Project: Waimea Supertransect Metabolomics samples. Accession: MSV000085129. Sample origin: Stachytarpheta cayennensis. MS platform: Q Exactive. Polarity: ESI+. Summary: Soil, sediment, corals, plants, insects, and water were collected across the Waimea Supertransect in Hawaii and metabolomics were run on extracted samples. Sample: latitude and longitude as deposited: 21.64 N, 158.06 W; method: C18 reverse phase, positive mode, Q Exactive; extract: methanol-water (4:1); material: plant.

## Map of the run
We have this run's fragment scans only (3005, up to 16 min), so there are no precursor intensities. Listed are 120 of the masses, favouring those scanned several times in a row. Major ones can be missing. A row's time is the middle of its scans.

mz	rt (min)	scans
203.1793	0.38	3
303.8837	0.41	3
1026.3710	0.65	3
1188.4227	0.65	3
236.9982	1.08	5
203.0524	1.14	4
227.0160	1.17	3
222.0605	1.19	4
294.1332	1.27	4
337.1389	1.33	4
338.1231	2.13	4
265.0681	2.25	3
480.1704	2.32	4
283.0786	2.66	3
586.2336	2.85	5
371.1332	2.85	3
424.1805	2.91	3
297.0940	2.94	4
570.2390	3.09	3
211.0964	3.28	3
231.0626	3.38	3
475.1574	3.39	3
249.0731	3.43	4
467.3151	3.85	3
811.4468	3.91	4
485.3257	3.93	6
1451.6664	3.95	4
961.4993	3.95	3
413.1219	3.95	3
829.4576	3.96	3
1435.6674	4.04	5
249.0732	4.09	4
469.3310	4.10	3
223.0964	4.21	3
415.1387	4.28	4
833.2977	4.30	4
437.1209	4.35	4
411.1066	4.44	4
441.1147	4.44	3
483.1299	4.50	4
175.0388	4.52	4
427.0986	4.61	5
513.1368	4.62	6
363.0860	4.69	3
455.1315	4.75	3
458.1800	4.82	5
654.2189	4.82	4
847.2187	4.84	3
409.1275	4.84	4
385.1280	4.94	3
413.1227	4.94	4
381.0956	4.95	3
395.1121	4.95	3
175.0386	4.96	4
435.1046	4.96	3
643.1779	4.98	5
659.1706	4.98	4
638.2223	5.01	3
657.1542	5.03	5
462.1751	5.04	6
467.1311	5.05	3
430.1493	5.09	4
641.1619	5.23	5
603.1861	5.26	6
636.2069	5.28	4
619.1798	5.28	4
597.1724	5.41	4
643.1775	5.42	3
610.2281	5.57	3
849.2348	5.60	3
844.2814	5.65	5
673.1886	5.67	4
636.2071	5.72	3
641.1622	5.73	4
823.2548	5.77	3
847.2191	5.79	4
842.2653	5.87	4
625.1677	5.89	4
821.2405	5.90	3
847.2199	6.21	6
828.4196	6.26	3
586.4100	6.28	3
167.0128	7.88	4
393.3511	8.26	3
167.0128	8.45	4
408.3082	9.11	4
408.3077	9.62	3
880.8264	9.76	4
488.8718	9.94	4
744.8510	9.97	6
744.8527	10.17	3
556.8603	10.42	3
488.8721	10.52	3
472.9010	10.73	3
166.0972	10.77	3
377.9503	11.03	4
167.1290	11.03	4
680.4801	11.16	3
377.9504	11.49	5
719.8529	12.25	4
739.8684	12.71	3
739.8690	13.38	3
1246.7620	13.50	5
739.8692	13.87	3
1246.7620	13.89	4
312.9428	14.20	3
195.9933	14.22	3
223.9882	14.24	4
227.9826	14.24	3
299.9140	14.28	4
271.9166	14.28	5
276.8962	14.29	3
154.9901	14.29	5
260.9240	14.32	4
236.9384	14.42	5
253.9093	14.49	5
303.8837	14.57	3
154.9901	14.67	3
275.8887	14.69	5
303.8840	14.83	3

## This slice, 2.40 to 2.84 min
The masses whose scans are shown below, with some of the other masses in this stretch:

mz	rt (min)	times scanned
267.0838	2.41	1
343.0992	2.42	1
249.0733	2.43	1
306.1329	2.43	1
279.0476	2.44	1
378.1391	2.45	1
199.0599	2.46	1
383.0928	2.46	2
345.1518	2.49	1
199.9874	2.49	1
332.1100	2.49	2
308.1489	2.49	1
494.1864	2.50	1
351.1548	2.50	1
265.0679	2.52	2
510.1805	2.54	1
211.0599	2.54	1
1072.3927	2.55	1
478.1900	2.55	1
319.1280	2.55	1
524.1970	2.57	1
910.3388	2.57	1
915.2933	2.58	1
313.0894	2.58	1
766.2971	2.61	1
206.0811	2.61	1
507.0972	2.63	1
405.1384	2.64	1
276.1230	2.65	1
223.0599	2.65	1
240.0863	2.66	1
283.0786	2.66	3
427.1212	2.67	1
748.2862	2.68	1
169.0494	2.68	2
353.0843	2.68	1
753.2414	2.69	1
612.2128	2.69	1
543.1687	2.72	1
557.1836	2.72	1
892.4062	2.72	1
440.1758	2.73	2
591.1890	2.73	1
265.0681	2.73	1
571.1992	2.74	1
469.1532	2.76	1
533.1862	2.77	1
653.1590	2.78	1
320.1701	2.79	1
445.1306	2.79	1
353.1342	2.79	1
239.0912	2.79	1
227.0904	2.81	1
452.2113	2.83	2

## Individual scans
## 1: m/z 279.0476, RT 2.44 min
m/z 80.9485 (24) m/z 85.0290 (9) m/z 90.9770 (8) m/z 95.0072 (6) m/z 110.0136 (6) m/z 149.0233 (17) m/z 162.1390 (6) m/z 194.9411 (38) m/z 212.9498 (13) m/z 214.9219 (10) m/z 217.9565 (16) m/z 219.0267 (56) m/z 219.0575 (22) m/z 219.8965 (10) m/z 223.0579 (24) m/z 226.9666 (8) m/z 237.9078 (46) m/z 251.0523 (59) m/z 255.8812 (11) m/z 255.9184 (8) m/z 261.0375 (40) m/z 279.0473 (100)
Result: Ion formula C11H12NaO7+; adduct and structure open. This scan alone may not settle the call.

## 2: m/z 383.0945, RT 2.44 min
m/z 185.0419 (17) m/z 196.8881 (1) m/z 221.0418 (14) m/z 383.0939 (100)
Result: C15H20NaO10+; most likely C15H20O10 as [M+Na]+. No structure assigned.
Structure candidates for C15H20O10 [M+Na]+, most likely first: 12% Benzoic acid + 1O, 2MeO, O-Hex, COc1cc(C(=O)OC2OC(CO)C(O)C(O)C2O)cc(OC)c1O; 8% Glucosyringic acid, COc1cc(C(=O)O)cc(OC)c1OC1OC(CO)C(O)C(O)C1O; 8% COc1cc(C(=O)OC2OC(CO)C(O)C(O)C2O)cc(O)c1OC; 72% none of these
Annotated peaks: 383.0939 = precursor; 221.0418 = C9H10NaO5+ (loss of C6H10O5); 185.0419 = C6H10NaO5+ (loss of C9H10O5)

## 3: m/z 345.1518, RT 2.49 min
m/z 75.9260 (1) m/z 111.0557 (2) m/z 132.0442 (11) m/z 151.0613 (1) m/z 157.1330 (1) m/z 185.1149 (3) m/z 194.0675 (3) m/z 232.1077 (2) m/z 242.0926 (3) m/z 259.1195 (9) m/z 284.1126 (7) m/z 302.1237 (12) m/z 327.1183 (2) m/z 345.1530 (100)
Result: By mass alone: 151.0613 C6H7N4O+, 111.0557 C5H7N2O+. No confident formula. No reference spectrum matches.

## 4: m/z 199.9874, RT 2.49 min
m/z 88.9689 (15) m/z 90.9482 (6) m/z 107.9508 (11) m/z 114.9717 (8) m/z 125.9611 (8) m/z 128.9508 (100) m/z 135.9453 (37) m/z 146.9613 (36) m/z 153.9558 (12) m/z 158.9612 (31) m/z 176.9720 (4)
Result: Reads as inorganic or metal-containing ion.

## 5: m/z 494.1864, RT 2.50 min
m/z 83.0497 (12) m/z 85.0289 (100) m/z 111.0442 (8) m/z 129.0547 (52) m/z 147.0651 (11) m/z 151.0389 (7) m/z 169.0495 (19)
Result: [M+NH4]+ of C20H28O13; a weak lead is COc1cc(C(=O)O)ccc1OC1OC(CO)C(O)C(O)C1OC1OC(C)C(O)C(O)C1O or something close to it. Likely class: Tannins.
Annotated peaks: 169.0495 = C8H9O4+; 151.0389 = C8H7O3+; 147.0651 = C6H11O4+; 129.0547 = C6H9O3+; 111.0442 = C6H7O2+; 85.0289 = C4H5O2+; 83.0497 = C5H7O+

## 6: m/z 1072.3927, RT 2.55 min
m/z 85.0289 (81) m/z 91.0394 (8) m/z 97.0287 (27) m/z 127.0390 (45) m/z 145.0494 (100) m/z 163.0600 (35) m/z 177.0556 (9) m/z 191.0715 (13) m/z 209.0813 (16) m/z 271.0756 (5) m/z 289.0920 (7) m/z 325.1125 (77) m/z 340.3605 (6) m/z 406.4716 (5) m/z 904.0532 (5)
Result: By mass alone: 127.0390 C6H7O3+, 97.0287 C5H5O2+, 91.0394 C3H7O3+, 85.0289 C4H5O2+. No confident formula. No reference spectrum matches.

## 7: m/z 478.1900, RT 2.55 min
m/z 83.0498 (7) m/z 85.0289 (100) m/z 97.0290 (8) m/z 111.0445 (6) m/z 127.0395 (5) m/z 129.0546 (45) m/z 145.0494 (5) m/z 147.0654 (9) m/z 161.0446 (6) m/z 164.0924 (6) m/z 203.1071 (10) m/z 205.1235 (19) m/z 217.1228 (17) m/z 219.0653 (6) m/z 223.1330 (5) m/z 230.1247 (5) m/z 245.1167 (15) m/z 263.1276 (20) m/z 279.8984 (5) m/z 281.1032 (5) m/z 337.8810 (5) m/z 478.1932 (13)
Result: By mass alone: 164.0924 C6H14NO4+, 161.0446 C6H9O5+, 147.0654 C6H11O4+, 129.0546 C6H9O3+, 127.0395 C6H7O3+, 111.0445 C6H7O2+, 97.0290 C5H5O2+, 85.0289 C4H5O2+, 83.0498 C5H7O+. No confident formula. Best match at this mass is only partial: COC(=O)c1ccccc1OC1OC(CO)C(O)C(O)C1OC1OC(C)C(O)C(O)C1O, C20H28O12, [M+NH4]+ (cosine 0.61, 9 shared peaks).

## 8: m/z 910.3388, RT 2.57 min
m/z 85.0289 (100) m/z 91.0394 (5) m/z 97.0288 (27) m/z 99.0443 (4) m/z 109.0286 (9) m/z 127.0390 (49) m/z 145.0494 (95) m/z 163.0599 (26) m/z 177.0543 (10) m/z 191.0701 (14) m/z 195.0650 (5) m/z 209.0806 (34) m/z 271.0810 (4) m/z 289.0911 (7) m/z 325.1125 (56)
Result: C35H60NO26+; most likely C35H56O26 as [M+NH4]+. No structure assigned.
Annotated peaks: 325.1125 = C12H21O10+; 271.0810 = C12H15O7+; 209.0806 = C11H13O4+; 195.0650 = C10H11O4+; 191.0701 = C11H11O3+; 177.0543 = C10H9O3+; 163.0599 = C6H11O5+; 145.0494 = C6H9O4+; 127.0390 = C6H7O3+; 109.0286 = C6H5O2+; 99.0443 = C5H7O2+; 97.0288 = C5H5O2+; 91.0394 = C3H7O3+; 85.0289 = C4H5O2+

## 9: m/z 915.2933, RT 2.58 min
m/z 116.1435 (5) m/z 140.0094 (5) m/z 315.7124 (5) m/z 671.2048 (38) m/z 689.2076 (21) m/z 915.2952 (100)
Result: Comes out with scan 8, and together they fit one molecule, C35H56O26, as [M+NH4]+ there and [M+Na]+ here. The ion is then C35H56NaO26+.
Annotated peaks: 915.2952 = precursor; 671.2048 = C26H39O20+

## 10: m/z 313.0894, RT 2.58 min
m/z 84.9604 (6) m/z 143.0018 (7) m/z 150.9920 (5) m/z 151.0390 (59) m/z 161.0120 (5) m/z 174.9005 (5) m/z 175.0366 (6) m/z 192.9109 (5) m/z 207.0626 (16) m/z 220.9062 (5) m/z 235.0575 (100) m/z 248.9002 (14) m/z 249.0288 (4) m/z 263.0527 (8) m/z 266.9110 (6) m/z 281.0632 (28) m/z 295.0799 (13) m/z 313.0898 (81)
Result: Neutral losses: H2O to 295.0799, CH4O to 281.0632. Tentative formulas, best first: C12H18NaO8+, score 0.65; C18H17O3S+, score 0.28. The first would be C12H18O8 as [M+Na]+. Assuming C12H18NaO8+: assigned product ions: 295.0799 C12H16NaO7+, 281.0632 C11H14NaO7+, 235.0575 C10H12NaO5+, 207.0626 C9H12NaO4+, 175.0366 C8H8NaO3+, 151.0390 C8H7O3+. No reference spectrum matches.

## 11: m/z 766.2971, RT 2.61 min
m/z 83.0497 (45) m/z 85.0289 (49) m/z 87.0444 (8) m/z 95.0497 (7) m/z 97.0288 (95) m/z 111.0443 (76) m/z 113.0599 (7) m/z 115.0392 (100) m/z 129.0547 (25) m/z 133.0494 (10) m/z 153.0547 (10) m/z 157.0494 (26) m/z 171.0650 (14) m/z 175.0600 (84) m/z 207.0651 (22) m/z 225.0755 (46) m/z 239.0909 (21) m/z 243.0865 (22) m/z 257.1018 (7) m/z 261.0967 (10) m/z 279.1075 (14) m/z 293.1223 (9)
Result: C29H52NO22+; most likely C29H48O22 as [M+NH4]+. No structure assigned.
Annotated peaks: 279.1075 = C11H19O8+; 261.0967 = C11H17O7+; 257.1018 = C12H17O6+; 243.0865 = C11H15O6+; 239.0909 = C12H15O5+; 225.0755 = C11H13O5+; 207.0651 = C11H11O4+; 175.0600 = C7H11O5+; 171.0650 = C8H11O4+; 157.0494 = C7H9O4+; 153.0547 = C8H9O3+; 133.0494 = C5H9O4+; 129.0547 = C6H9O3+; 115.0392 = C5H7O3+; 113.0599 = C6H9O2+; 111.0443 = C6H7O2+; 97.0288 = C5H5O2+; 95.0497 = C6H7O+; 87.0444 = C4H7O2+; 85.0289 = C4H5O2+; 83.0497 = C5H7O+

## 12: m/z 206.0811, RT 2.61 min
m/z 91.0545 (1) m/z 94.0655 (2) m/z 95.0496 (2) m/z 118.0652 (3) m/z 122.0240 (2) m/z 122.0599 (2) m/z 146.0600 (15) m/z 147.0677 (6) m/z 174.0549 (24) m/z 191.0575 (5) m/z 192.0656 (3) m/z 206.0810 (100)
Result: Ion formula C11H12NO3+; adduct and structure open.
Annotated peaks: 206.0810 = precursor; 192.0656 = C10H10NO3+ (loss of CH2); 191.0575 = C10H9NO3+•; 174.0549 = C10H8NO2+ (loss of CH4O); 147.0677 = C9H9NO+•; 146.0600 = C9H8NO+ (loss of C2H4O2); 122.0599 = C7H8NO+ (loss of C4H4O2); 122.0240 = C6H4NO2+ (loss of C5H8O); 118.0652 = C8H8N+ (loss of C3H4O3); 95.0496 = C6H7O+ (loss of C5H5NO2); 94.0655 = C6H8N+ (loss of C5H4O3); 91.0545 = C7H7+ (loss of C4H5NO3)

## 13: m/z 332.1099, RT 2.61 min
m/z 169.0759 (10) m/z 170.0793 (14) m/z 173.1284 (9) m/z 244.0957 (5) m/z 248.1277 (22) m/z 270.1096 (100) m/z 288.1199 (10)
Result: Ion formula C15H19NNaO6+; adduct and structure open. This ion alone may not settle the call.
Annotated peaks: 270.1096 = C14H17NNaO3+ (loss of CH2O3); 248.1277 = C14H18NO3+ (loss of CHNaO3); 244.0957 = C12H15NNaO3+ (loss of C3H4O3); 170.0793 = C6H13NNaO3+ (loss of C9H6O3)

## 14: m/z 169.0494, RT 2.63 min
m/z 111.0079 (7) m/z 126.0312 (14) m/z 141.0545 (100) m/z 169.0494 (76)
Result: [M+H]+ of C8H8O4; best candidate, uncertain: 2,6-Dimethoxyquinone, COC1=CC(=O)C=C(OC)C1=O.
Structure candidates for C8H8O4 [M+H]+, most likely first: 52% 2,6-Dimethoxyquinone, COC1=CC(=O)C=C(OC)C1=O; 7% 3-methoxy-6-methylcyclohex-5-ene-1,2,4-trione, COC1C(=O)C=C(C)C(=O)C1=O; 41% none of these
Annotated peaks: 169.0494 = precursor; 141.0545 = C7H9O3+ (loss of CO); 126.0312 = C6H6O3+•; 111.0079 = C5H3O3+ (loss of C3H6O)

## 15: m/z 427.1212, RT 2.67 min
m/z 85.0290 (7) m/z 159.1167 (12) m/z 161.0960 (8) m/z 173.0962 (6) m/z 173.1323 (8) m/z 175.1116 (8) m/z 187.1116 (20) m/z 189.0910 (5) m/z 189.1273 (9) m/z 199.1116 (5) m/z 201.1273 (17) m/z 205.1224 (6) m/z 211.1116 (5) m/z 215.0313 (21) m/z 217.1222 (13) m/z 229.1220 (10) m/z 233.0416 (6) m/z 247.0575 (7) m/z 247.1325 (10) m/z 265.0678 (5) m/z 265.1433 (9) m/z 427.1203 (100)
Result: [M+Na]+ of C17H24O11; a weak lead is Theviridoside, COC(=O)C1=COC(OC2OC(CO)C(O)C(O)C2O)C2C(CO)=CCC12O or something close to it.
Structure candidates for C17H24O11 [M+Na]+, most likely first: 20% Theviridoside, COC(=O)C1=COC(OC2OC(CO)C(O)C(O)C2O)C2C(CO)=CCC12O; 6% hastatoside, COC(=O)C1=COC(OC2OC(CO)C(O)C(O)C2O)C2C(C)CC(=O)C12O; 6% gardenoside, COC(=O)C1=COC(OC2OC(CO)C(O)C(O)C2O)C2C1C=CC2(O)CO; 5% COC(=O)C1=COC(OC2OC(CO)C(O)C(O)C2O)C2C1(O)CC1OC12C; 63% none of these
Annotated peaks: 427.1203 = precursor; 265.1433 = C15H21O4+ (loss of C2H3NaO7); 265.0678 = C11H14NaO6+ (loss of C6H10O5); 247.1325 = C15H19O3+ (loss of C2H5NaO8); 247.0575 = C11H12NaO5+ (loss of C6H12O6); 233.0416 = C10H10NaO5+ (loss of C7H14O6); 229.1220 = C15H17O2+; 217.1222 = C14H17O2+; 215.0313 = C10H8NaO4+; 211.1116 = C15H15O+; 205.1224 = C13H17O2+; 201.1273 = C14H17O+; 199.1116 = C14H15O+; 189.1273 = C13H17O+; 189.0910 = C12H13O2+; 187.1116 = C13H15O+; 175.1116 = C12H15O+; 173.1323 = C13H17+; 173.0962 = C12H13O+; 161.0960 = C11H13O+; 159.1167 = C12H15+; 85.0290 = C4H5O2+

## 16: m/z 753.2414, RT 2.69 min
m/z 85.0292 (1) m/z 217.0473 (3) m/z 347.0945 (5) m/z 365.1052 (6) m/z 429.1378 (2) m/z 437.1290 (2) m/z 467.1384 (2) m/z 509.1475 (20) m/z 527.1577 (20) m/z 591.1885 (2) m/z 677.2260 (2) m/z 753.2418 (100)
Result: C29H46NaO21+; most likely C29H46O21 as [M+Na]+. No structure assigned.
Annotated peaks: 753.2418 = precursor; 677.2260 = C27H42NaO18+ (loss of C2H4O3); 591.1885 = C23H36NaO16+ (loss of C6H10O5); 527.1577 = C18H32NaO16+; 509.1475 = C18H30NaO15+; 467.1384 = C16H28NaO14+; 429.1378 = C17H26NaO11+; 365.1052 = C12H22NaO11+; 347.0945 = C12H20NaO10+; 217.0473 = C10H10NaO4+; 85.0292 = C4H5O2+

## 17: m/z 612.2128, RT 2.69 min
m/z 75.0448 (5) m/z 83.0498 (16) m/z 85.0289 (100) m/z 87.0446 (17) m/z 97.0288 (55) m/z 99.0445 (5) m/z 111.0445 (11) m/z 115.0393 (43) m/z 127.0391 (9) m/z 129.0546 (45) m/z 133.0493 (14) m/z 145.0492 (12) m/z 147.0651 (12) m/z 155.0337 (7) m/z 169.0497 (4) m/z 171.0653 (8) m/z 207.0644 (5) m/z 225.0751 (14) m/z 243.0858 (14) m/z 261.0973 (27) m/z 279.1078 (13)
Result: C24H38NO17+; most likely C24H34O17 as [M+NH4]+. No structure assigned. Likely class: Organooxygen compounds.
Annotated peaks: 279.1078 = C11H19O8+; 261.0973 = C11H17O7+; 243.0858 = C11H15O6+; 171.0653 = C8H11O4+; 169.0497 = C8H9O4+; 155.0337 = C7H7O4+; 147.0651 = C6H11O4+; 145.0492 = C6H9O4+; 133.0493 = C5H9O4+; 129.0546 = C6H9O3+; 127.0391 = C6H7O3+; 115.0393 = C5H7O3+; 111.0445 = C6H7O2+; 99.0445 = C5H7O2+; 97.0288 = C5H5O2+; 87.0446 = C4H7O2+; 85.0289 = C4H5O2+; 83.0498 = C5H7O+; 75.0448 = C3H7O2+

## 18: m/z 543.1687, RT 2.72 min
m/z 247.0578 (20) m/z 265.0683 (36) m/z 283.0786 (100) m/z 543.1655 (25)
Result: Ion formula C22H32NaO14+; adduct and structure open.
Annotated peaks: 543.1655 = precursor; 283.0786 = C11H16NaO7+; 265.0683 = C11H14NaO6+; 247.0578 = C11H12NaO5+

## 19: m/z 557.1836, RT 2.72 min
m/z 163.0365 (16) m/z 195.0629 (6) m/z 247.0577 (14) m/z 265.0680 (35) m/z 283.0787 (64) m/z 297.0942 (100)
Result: Tentative composition C23H34NaO14+.
Annotated peaks: 297.0942 = C12H18NaO7+; 283.0787 = C11H16NaO7+; 265.0680 = C11H14NaO6+; 247.0577 = C11H12NaO5+; 195.0629 = C8H12NaO4+; 163.0365 = C7H8NaO3+

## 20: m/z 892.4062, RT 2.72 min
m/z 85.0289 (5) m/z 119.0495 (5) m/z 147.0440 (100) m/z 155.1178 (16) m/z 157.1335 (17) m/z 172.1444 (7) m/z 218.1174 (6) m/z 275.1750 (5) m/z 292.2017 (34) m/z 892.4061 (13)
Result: Tentative composition C43H62N3O17+.
Annotated peaks: 892.4061 = precursor; 292.2017 = C16H26N3O2+; 275.1750 = C16H23N2O2+; 218.1174 = C13H16NO2+; 172.1444 = C8H18N3O+; 157.1335 = C8H17N2O+; 155.1178 = C8H15N2O+; 147.0440 = C9H7O2+; 119.0495 = C8H7O+; 85.0289 = C4H5O2+

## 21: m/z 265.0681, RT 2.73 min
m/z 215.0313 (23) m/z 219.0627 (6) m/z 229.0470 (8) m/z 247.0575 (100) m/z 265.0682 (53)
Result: Tentative composition C11H14NaO6+.
Structure candidates for C11H14O6 [M+Na]+, most likely first: 11% COC(=O)C1=COC(O)C2C(CO)=CCC12O (in silico); 6% COC(=O)C1=COC(O)=C2C(C)(O)CCC12O; 6% COC(=O)C1=COC(O)C2C(C)=CC(O)C12O; 5% COC(=O)C1=COC(O)C2C1C=CC2(O)CO; 72% none of these
Annotated peaks: 265.0682 = precursor; 247.0575 = C11H12NaO5+ (loss of H2O); 219.0627 = C10H12NaO4+ (loss of CH2O2)

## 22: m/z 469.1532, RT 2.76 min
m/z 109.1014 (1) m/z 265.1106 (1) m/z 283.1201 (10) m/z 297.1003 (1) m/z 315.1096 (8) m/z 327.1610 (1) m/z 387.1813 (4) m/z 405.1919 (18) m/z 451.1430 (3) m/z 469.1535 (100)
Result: Neutral losses: H2O to 451.1430. Tentative formulas, best first: C23H25N4O5S+, score 0.38. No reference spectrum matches.

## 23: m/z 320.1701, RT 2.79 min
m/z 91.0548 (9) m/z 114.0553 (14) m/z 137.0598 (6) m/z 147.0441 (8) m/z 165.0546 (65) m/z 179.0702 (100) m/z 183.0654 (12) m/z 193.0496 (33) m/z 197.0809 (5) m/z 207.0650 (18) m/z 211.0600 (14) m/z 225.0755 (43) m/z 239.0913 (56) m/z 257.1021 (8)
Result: Tentative composition C14H26NO7+. This ion alone may not settle the call.
Annotated peaks: 257.1021 = C12H17O6+; 239.0913 = C12H15O5+; 225.0755 = C11H13O5+; 207.0650 = C11H11O4+; 165.0546 = C9H9O3+; 147.0441 = C9H7O2+; 137.0598 = C8H9O2+; 91.0548 = C7H7+

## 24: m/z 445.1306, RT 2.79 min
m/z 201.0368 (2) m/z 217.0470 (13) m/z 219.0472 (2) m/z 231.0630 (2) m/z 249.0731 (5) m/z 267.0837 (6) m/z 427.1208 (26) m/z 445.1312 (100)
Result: C17H26NaO12+; most likely C17H26O12 as [M+Na]+. No structure assigned. Likely class: Prenol lipids.
Annotated peaks: 445.1312 = precursor; 427.1208 = C17H24NaO11+ (loss of H2O); 267.0837 = C11H16NaO6+ (loss of C6H10O6); 249.0731 = C11H14NaO5+ (loss of C6H12O7); 231.0630 = C11H12NaO4+; 219.0472 = C6H12NaO7+; 217.0470 = C10H10NaO4+; 201.0368 = C6H10NaO6+

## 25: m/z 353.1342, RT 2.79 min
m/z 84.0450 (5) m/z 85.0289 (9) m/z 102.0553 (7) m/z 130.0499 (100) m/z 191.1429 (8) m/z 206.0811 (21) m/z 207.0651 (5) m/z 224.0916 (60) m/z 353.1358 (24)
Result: Tentative composition C16H21N2O7+. This scan alone may not settle the call.
Annotated peaks: 353.1358 = precursor; 224.0916 = C11H14NO4+ (loss of C5H7NO3); 207.0651 = C11H11O4+ (loss of C5H10N2O3); 206.0811 = C11H12NO3+ (loss of C5H9NO4); 191.1429 = C13H19O+ (loss of C3H2N2O6); 130.0499 = C5H8NO3+; 102.0553 = C4H8NO2+; 85.0289 = C4H5O2+; 84.0450 = C4H6NO+

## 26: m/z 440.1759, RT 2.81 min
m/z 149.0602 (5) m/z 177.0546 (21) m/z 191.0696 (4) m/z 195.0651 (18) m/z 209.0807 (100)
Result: Comes out with scan 24, and the two masses fit one molecule, C17H26O12, as [M+Na]+ there and [M+NH4]+ here. The ion is then C17H30NO12+.
Annotated peaks: 209.0807 = C11H13O4+; 195.0651 = C10H11O4+; 191.0696 = C11H11O3+; 177.0546 = C10H9O3+; 149.0602 = C9H9O2+

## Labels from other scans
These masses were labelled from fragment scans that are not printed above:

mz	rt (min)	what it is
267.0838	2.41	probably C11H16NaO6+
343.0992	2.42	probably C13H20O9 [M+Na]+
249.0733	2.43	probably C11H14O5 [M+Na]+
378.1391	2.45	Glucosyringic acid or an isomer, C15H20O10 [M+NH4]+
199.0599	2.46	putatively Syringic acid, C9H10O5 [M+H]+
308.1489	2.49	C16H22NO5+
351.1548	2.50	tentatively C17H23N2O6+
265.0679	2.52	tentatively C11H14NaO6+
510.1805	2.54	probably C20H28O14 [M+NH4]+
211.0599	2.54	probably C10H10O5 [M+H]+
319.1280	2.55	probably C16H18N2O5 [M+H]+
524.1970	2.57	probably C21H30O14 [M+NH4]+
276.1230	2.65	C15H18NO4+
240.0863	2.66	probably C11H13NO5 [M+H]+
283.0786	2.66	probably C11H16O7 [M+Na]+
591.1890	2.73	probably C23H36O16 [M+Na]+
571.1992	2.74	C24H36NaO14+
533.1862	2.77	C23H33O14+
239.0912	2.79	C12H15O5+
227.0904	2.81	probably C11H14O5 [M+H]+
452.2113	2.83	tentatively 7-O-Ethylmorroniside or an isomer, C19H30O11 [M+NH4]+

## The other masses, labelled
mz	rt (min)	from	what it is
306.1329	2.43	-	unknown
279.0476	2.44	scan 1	probably C11H12NaO7+
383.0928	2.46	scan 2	probably C15H20O10 [M+Na]+
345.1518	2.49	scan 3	unknown
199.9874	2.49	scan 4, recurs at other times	probably an inorganic or metal-containing ion (perhaps background, or a peak's tail)
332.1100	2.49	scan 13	probably C15H19NNaO6+
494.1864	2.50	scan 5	tentatively COc1cc(C(=O)O)ccc1OC1OC(CO)C(O)C(O)C1OC1OC(C)C(O)C(O)C1O or an isomer, C20H28O13 [M+NH4]+
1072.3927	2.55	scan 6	unknown
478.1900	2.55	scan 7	unknown
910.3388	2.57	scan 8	probably C35H56O26 [M+NH4]+
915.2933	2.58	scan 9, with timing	probably [M+Na]+ of the molecule that gives 910.3388 (C35H56O26)
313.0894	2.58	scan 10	unknown
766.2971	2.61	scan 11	probably C29H48O22 [M+NH4]+
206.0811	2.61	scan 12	C11H12NO3+
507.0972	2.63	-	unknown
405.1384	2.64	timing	probably [M+H]+ of the molecule that gives 427.1212 (tentatively Theviridoside or an isomer)
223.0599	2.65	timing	probably [M+H-NH3]+ of the molecule that gives 240.0863 (C11H13NO5)
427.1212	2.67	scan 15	tentatively Theviridoside or an isomer, C17H24O11 [M+Na]+
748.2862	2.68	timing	probably [M+NH4]+ of the molecule that gives 753.2414 (C29H46O21)
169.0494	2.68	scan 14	tentatively 2,6-Dimethoxyquinone, C8H8O4 [M+H]+
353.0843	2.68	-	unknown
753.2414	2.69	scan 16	probably C29H46O21 [M+Na]+
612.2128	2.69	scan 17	probably C24H34O17 [M+NH4]+
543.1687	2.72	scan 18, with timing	probably [2M+Na]+ of the molecule that gives 283.0786 (C11H16O7)
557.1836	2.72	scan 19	tentatively C23H34NaO14+
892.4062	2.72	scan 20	tentatively C43H62N3O17+
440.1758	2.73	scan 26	probably C17H26O12 [M+NH4]+
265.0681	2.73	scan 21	tentatively C11H14NaO6+
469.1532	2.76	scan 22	unknown
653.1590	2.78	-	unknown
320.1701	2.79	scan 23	tentatively C14H26NO7+
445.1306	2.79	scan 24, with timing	probably [M+Na]+ of the molecule that gives 440.1758 (C17H26O12)
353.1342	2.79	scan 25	tentatively C16H21N2O7+

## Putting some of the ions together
- At 2.57 min, 2 masses probably come from one molecule, C35H56O26: 910.3388 [M+NH4]+ and 915.2933 [M+Na]+.
- At 2.66 min, 2 masses probably come from one molecule, C11H13NO5: 240.0863 [M+H]+ and 223.0599 [M+H-NH3]+.
- At 2.66 min, 2 masses probably come from one molecule, C11H16O7: 283.0786 [M+Na]+ and 543.1687 [2M+Na]+.
- At 2.67 min, 2 masses probably come from one molecule, tentatively Theviridoside or an isomer (C17H24O11): 427.1212 [M+Na]+ and 405.1384 [M+H]+.
- At 2.69 min, 2 masses probably come from one molecule, C29H46O21: 753.2414 [M+Na]+ and 748.2862 [M+NH4]+.
- At 2.73 min, 2 masses probably come from one molecule, C17H26O12: 440.1758 [M+NH4]+ and 445.1306 [M+Na]+.